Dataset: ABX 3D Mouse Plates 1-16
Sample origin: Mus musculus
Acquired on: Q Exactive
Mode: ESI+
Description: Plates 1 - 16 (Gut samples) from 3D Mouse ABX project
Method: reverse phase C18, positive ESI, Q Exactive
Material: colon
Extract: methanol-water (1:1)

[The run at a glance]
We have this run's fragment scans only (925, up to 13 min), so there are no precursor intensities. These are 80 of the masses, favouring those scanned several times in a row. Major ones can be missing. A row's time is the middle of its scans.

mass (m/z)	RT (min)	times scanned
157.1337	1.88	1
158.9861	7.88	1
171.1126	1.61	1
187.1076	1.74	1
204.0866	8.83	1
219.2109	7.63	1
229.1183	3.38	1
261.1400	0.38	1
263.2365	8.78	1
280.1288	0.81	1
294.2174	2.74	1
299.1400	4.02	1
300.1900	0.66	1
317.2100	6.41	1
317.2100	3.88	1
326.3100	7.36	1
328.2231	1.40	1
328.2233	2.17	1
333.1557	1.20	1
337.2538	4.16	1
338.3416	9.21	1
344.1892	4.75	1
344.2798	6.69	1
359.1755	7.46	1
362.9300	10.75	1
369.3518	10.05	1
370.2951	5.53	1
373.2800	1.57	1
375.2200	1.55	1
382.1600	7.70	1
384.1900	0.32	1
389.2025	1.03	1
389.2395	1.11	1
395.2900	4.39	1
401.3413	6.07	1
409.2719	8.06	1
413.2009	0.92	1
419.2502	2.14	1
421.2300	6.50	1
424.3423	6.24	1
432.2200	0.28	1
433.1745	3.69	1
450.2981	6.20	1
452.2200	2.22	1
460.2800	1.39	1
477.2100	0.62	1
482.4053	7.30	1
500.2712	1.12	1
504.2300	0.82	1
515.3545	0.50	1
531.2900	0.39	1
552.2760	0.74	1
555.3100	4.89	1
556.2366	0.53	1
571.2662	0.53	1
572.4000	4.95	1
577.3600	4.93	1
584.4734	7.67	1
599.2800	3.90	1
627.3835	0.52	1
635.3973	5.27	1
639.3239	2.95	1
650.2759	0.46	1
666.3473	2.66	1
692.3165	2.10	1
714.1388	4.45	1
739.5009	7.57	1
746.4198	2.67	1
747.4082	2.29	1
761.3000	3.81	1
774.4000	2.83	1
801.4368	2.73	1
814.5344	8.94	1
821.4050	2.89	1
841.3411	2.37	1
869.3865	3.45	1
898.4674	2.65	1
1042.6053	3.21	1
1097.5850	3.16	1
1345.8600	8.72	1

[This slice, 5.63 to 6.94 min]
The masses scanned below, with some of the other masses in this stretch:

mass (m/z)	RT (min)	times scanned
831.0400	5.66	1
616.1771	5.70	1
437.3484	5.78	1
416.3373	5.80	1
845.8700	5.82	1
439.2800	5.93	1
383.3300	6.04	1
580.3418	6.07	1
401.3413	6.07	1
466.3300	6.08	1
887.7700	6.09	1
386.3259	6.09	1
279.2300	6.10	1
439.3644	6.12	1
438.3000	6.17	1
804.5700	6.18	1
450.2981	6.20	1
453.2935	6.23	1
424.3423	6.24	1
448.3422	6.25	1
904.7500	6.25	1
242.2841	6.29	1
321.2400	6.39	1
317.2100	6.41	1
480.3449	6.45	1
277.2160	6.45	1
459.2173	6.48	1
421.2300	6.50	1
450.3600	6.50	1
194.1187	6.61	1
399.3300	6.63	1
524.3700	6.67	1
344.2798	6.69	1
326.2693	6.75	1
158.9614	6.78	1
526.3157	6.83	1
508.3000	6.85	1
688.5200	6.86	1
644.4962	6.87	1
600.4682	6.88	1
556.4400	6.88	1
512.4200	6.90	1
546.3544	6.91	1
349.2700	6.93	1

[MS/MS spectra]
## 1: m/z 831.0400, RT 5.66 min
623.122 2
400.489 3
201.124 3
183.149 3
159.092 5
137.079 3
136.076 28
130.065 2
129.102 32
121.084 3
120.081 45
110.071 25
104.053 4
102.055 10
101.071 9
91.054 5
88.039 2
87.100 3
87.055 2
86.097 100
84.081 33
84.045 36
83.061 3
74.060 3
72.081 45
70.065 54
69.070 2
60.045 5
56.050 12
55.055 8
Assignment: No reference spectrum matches. No confident formula. Small ions: 136.076 C8H10NO+, 120.081 C8H10N+, 110.071 C5H8N3+, 102.055 C4H8NO2+, 101.071 C4H9N2O+, 86.097 C5H12N+, 84.081 C5H10N+, 84.045 C4H6NO+, 72.081 C4H10N+, 70.065 C4H8N+, 56.050 C3H6N+, 55.055 C4H7+.

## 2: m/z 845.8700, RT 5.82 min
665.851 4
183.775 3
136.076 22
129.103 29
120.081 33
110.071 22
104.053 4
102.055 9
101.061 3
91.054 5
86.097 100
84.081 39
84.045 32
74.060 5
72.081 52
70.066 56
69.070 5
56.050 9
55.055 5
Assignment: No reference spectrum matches. No confident formula. Small ions: 136.076 C8H10NO+, 120.081 C8H10N+, 110.071 C5H8N3+, 102.055 C4H8NO2+, 86.097 C5H12N+, 84.081 C5H10N+, 84.045 C4H6NO+, 74.060 C3H8NO+, 72.081 C4H10N+, 70.066 C4H8N+, 56.050 C3H6N+, 55.055 C4H7+.

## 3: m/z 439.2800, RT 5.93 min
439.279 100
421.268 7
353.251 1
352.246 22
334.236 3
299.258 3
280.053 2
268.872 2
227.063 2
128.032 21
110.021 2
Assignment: Likely formula C21H40N2O6 ([M+Na]+, ion C21H40N2NaO6+). Class: Carboxylic acids and derivatives.
Fragment ions:
- 110.021 C3H5NNaO2+
- 128.032 C3H7NNaO3+
- 227.063 C7H12N2NaO5+
- 299.258 C18H35O3+ (loss of C3H5N2NaO3)
- 334.236 C18H33NNaO3+ (loss of C3H7NO3)
- 352.246 C18H35NNaO4+ (loss of C3H5NO2)
- 421.268 C21H38N2NaO5+ (loss of H2O)
- 439.279 C21H40N2NaO6+ (precursor)
Possible structures for C21H40N2O6 [M+Na]+ (probability):
- CCCCCCCCCCCCCC(O)CC(=O)NCC(=O)NC(CO)C(=O)O (in silico): 0.07
- CC(C)CCCCCCCCCCC(O)CC(=O)NCC(=O)NC(CO)C(=O)O (in silico): 0.05
- other: 0.88

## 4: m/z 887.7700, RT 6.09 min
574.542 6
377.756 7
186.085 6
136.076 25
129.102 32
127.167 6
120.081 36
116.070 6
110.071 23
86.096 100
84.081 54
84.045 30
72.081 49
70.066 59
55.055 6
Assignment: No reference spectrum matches. No confident formula. Small ions: 136.076 C8H10NO+, 120.081 C8H10N+, 116.070 C5H10NO2+, 110.071 C5H8N3+, 86.096 C5H12N+, 84.081 C5H10N+, 84.045 C4H6NO+, 72.081 C4H10N+, 70.066 C4H8N+.

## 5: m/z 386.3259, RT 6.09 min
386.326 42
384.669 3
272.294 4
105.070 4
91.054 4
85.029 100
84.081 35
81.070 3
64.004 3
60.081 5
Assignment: The ion is C22H44NO4+. Class: Fatty Acyls.
Fragment ions:
- 60.081 C3H10N+
- 84.081 C5H10N+
- 85.029 C4H5O2+
- 91.054 C7H7+
- 386.326 C22H44NO4+ (precursor)

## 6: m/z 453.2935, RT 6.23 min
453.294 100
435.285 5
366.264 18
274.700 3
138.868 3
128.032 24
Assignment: The ion is C22H42N2NaO6+.
Fragment ions:
- 128.032 C3H7NNaO3+
- 366.264 C21H36NO4+
- 435.285 C22H40N2NaO5+ (loss of H2O)
- 453.294 C22H42N2NaO6+ (precursor)
Possible structures for C22H42N2O6 [M+Na]+ (probability):
- N-3-hydroxy-13-methyl-hexadecanoyl glycyl-serine, CC(C)CCCCCCCCCCCC(O)CC(=O)NCC(=O)NC(CO)C(=O)O: 0.12
- other: 0.88

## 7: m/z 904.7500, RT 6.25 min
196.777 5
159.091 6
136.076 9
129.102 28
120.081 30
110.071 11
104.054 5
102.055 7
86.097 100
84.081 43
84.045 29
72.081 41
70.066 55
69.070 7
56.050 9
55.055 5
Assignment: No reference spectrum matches. No confident formula. Small ions: 120.081 C8H10N+, 110.071 C5H8N3+, 102.055 C4H8NO2+, 86.097 C5H12N+, 84.081 C5H10N+, 84.045 C4H6NO+, 72.081 C4H10N+, 70.066 C4H8N+, 69.070 C5H9+, 56.050 C3H6N+.

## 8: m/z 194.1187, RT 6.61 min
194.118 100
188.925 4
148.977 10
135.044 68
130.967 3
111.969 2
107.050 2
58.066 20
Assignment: Tentatively (4-carboxyphenyl)methyl-trimethylazanium, C[N+](C)(C)Cc1ccc(C(=O)O)cc1 (C11H16NO2, [M]+).
Fragment ions:
- 58.066 C3H8N+ (loss of C8H8O2)
- 135.044 C8H7O2+ (loss of C3H9N)
- 194.118 C11H16NO2+ (precursor)
Possible structures for C11H16NO2 [M]+ (probability):
- (4-carboxyphenyl)methyl-trimethylazanium, C[N+](C)(C)Cc1ccc(C(=O)O)cc1: 0.57
- (3-carboxyphenyl)methyl-trimethylazanium, C[N+](C)(C)Cc1cccc(C(=O)O)c1: 0.06
- other: 0.37

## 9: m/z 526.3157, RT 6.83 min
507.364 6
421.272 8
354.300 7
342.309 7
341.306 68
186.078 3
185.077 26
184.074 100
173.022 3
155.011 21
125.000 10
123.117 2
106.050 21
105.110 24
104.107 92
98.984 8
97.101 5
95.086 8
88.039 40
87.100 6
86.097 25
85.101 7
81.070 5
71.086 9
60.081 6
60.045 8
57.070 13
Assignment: A weak lead: LPS 18:0, C24H48NO9P, [M+H]+.
Fragment ions:
- 57.070 C4H9+
- 60.045 C2H6NO+
- 60.081 C3H10N+
- 71.086 C5H11+
- 81.070 C6H9+
- 85.101 C6H13+
- 86.097 C5H12N+
- 88.039 C3H6NO2+
- 95.086 C7H11+
- 97.101 C7H13+
- 98.984 H4O4P+
- 104.107 C5H14NO+
- 106.050 C3H8NO3+
- 125.000 C2H6O4P+
- 155.011 C3H8O5P+
- 184.074 C5H15NO4P+
- 341.306 C21H41O3+ (loss of C3H8NO6P)
- 354.300 C21H40NO3+ (loss of C3H9O6P)
- 421.272 C21H42O6P+ (loss of C3H7NO3)

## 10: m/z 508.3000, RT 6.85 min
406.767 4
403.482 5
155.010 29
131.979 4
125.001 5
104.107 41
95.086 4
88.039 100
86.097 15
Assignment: Best ion formula, uncertain: C24H47NO8P+. Class: Glycerophospholipids.
Fragment ions:
- 86.097 C5H12N+
- 88.039 C3H6NO2+
- 95.086 C7H11+
- 104.107 C5H14NO+
- 125.001 C2H6O4P+
- 155.010 C3H8O5P+

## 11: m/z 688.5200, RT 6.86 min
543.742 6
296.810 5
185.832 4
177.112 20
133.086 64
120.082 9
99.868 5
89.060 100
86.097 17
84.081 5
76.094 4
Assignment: Likely formula C34H70O12 ([M+NH4]+, ion C34H74NO12+). Class: Organooxygen compounds.
Fragment ions:
- 89.060 C4H9O2+
- 133.086 C6H13O3+
- 177.112 C8H17O4+
Possible structures for C34H70O12 [M+NH4]+ (probability):
- CCCCCCCCCCCCOCCOCCOCCOCCOCCOCCOCCOCCOCCOCCOCCO: 0.36
- CCCCCCCCCCC(C)OCCOCCOCCOCCOCCOCCOCCOCCOCCOCCOCCO (in silico): 0.04
- other: 0.60

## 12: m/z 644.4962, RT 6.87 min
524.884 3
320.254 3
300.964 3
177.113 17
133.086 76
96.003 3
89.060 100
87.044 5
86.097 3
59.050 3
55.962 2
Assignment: [M+NH4]+ of C32H66O11; a weak lead is CCCCCCCCCCCCOCCOCCOCCOCCOCCOCCOCCOCCOCCOCCO or something close to it. Class: Organooxygen compounds.
Fragment ions:
- 87.044 C4H7O2+
- 89.060 C4H9O2+
- 133.086 C6H13O3+
- 177.113 C8H17O4+

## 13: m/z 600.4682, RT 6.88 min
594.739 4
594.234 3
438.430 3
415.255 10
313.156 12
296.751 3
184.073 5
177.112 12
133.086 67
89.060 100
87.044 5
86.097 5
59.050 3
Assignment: [M+NH4]+ of C30H62O10; probably Polidocanol, CCCCCCCCCCCCOCCOCCOCCOCCOCCOCCOCCOCCOCCO or a near isomer.
Fragment ions:
- 87.044 C4H7O2+
- 89.060 C4H9O2+
- 133.086 C6H13O3+
- 177.112 C8H17O4+
- 415.255 C18H39O10+ (loss of C12H27N)

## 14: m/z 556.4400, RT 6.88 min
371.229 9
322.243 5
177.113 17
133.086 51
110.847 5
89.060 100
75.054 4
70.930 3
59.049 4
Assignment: [M+NH4]+ of C28H58O9; probably Octaethylene glycol monododecyl ether, CCCCCCCCCCCCOCCOCCOCCOCCOCCOCCOCCOCCO or a near isomer.
Fragment ions:
- 89.060 C4H9O2+
- 133.086 C6H13O3+
- 177.113 C8H17O4+
- 371.229 C16H35O9+ (loss of C12H27N)

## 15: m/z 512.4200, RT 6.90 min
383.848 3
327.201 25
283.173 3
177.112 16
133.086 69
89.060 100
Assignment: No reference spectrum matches. No confident formula. Small ions: 133.086 C6H13O3+, 89.060 C4H9O2+.

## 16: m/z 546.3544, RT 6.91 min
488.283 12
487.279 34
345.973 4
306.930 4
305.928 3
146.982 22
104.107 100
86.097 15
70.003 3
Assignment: Likely formula C26H54NO7P ([M+Na]+, ion C26H54NNaO7P+). Class: Glycerophospholipids.
Fragment ions:
- 86.097 C5H12N+
- 104.107 C5H14NO+
- 146.982 C2H5NaO4P+
- 487.279 C23H45NaO7P+ (loss of C3H9N)

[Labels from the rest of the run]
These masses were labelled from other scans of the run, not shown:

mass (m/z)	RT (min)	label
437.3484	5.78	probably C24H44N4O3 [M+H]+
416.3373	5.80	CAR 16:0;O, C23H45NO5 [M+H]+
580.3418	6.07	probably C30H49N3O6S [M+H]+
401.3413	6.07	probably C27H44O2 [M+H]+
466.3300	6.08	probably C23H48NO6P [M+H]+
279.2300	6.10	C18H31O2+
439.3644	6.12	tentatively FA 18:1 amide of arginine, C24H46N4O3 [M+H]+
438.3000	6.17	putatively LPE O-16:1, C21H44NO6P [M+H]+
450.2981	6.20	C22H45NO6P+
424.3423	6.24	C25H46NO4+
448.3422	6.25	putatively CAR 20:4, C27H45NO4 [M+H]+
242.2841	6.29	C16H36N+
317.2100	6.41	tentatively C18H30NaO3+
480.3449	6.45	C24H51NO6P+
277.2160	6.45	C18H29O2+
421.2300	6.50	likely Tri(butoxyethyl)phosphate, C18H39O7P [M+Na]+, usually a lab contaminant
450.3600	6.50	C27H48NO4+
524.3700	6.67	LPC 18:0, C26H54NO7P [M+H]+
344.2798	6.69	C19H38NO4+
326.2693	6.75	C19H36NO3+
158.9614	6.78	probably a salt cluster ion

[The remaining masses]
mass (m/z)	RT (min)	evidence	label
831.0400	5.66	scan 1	unassigned
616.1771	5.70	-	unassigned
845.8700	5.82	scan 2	unassigned
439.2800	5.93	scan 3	probably C21H40N2O6 [M+Na]+
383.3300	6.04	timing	probably [M+H-H2O]+ of the molecule that gives 401.3413 (C27H44O2)
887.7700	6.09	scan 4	unassigned
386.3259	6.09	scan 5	C22H44NO4+
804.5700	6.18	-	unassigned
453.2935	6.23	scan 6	C22H42N2NaO6+
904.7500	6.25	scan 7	unassigned
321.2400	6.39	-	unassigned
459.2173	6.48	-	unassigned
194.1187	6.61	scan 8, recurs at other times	tentatively (4-carboxyphenyl)methyl-trimethylazanium, C11H16NO2 [M]+, usually a lab contaminant (perhaps background, or a peak's tail)
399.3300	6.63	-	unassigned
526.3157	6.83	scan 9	tentatively LPS 18:0, C24H48NO9P [M+H]+
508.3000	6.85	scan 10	tentatively C24H47NO8P+
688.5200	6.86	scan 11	probably C34H70O12 [M+NH4]+
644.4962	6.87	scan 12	tentatively CCCCCCCCCCCCOCCOCCOCCOCCOCCOCCOCCOCCOCCOCCO or an isomer, C32H66O11 [M+NH4]+, usually a lab contaminant
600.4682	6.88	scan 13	likely Polidocanol or an isomer, C30H62O10 [M+NH4]+, usually a lab contaminant
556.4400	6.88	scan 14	likely Octaethylene glycol monododecyl ether or an isomer, C28H58O9 [M+NH4]+, usually a lab contaminant
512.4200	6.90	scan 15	unassigned
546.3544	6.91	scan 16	probably C26H54NO7P [M+Na]+
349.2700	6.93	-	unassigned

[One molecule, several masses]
- At 6.07 min, 2 masses probably come from one molecule, C27H44O2: 401.3413 [M+H]+ and 383.3300 [M+H-H2O]+.